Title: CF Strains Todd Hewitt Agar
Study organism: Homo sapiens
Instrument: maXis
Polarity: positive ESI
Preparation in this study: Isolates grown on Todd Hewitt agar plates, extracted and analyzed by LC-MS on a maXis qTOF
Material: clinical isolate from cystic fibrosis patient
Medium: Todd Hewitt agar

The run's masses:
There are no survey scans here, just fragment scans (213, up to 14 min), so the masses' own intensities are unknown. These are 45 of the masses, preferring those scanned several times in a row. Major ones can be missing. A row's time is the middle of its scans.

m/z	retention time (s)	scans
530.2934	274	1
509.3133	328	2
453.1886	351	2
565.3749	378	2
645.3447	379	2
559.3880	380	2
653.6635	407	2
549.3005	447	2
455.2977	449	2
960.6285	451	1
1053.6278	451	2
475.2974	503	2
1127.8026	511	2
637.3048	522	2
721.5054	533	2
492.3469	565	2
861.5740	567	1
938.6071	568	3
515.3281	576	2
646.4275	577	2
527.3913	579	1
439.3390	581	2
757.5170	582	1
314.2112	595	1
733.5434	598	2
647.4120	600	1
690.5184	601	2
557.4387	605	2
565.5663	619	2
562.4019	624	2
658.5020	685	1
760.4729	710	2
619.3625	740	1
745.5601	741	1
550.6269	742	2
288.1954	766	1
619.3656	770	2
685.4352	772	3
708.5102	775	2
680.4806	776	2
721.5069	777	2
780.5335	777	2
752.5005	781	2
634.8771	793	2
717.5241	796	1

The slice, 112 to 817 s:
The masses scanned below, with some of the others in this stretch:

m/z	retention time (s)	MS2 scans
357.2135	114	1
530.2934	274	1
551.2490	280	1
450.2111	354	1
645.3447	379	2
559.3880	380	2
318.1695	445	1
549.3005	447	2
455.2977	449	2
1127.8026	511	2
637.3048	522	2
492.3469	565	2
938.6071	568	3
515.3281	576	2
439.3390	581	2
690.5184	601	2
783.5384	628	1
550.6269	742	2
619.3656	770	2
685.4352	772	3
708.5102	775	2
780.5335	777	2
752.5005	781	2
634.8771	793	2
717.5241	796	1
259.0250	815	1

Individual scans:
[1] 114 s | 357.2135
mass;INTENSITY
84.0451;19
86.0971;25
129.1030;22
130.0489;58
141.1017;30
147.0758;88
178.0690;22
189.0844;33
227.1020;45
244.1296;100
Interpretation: Best ion formula, uncertain: C16H29N4O5+. (p = 0.58).
Ranked candidates for C16H28N4O5 [M+H]+:
  Leu-Pro-Gln, CC(C)CC(N)C(=O)N1CCCC1C(=O)NC(CCC(N)=O)C(=O)O 0.20
  Ile-Pro-Gln, CCC(C)C(N)C(=O)N1CCCC1C(=O)NC(CCC(N)=O)C(=O)O 0.10
  none of these 0.70
Peak assignments:
  227.1020 = C10H15N2O4+ (loss of C6H14N2O)
  147.0758 = C5H11N2O3+
  141.1017 = C7H13N2O+
  130.0489 = C5H8NO3+
  129.1030 = C6H13N2O+
  86.0971 = C5H12N+
  84.0451 = C4H6NO+

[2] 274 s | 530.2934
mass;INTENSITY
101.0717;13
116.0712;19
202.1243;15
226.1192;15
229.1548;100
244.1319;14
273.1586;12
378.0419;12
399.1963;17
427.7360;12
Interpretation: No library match. Formula: undetermined. By mass alone: 116.0712 C5H10NO2+, 101.0717 C4H9N2O+.

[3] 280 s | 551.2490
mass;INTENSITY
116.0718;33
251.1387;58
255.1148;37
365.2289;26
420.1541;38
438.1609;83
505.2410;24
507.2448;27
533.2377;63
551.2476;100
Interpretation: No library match. Formula: undetermined. Losses from the precursor: H2O to 533.2377, CH2O2 to 505.2410.

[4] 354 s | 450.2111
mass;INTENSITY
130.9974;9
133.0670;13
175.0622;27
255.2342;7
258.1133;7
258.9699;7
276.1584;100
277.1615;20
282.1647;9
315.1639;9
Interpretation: Best ion formula, uncertain: C23H32NO8+. (p = 0.58).
Peak assignments:
  276.1584 = C16H22NO3+ (loss of C7H10O5)
  258.1133 = C15H16NO3+ (loss of C8H16O5)
  130.9974 = C4H3O5+

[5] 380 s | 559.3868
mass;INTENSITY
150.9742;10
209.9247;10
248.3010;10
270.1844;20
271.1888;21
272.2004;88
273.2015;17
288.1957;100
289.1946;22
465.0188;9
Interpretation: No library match. Formula: undetermined.

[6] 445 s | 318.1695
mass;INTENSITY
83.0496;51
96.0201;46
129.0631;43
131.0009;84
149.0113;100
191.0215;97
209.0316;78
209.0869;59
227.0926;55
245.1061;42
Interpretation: Best ion formula, uncertain: C18H24NO4+. Some main peaks are unassigned, so the spectrum may be mixed.

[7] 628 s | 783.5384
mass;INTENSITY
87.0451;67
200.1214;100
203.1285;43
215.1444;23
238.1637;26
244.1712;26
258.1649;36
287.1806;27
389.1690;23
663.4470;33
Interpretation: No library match. Formula: undetermined. By mass alone: 87.0451 C4H7O2+.

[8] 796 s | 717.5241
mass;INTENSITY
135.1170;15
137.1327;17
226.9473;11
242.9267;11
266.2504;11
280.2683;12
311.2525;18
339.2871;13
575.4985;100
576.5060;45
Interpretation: Best ion formula, uncertain: C39H75NO8P+. The selected precursor is its M+1 isotope peak. (p = 0.51)

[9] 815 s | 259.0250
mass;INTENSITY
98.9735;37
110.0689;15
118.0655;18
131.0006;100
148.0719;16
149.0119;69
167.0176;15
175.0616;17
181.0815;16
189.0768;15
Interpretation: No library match. Formula: undetermined.

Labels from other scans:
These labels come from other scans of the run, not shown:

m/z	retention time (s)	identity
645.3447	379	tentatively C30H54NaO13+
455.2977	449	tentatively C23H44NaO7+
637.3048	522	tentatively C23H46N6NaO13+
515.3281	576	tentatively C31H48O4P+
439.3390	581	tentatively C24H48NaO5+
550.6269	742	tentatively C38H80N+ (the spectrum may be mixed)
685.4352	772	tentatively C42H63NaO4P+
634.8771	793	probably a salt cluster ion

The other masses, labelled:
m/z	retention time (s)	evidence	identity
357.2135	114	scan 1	tentatively C16H29N4O5+
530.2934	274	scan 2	unknown
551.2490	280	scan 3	unknown
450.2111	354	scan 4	tentatively C23H32NO8+
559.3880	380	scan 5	unknown
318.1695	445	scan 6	tentatively C18H24NO4+ (the spectrum may be mixed)
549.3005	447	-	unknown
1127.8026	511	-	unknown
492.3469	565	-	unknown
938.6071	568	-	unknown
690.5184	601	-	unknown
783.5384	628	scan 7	unknown
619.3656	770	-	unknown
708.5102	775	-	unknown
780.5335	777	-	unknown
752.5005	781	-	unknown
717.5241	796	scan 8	perhaps an isotope peak of C39H75NO8P+
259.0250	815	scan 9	unknown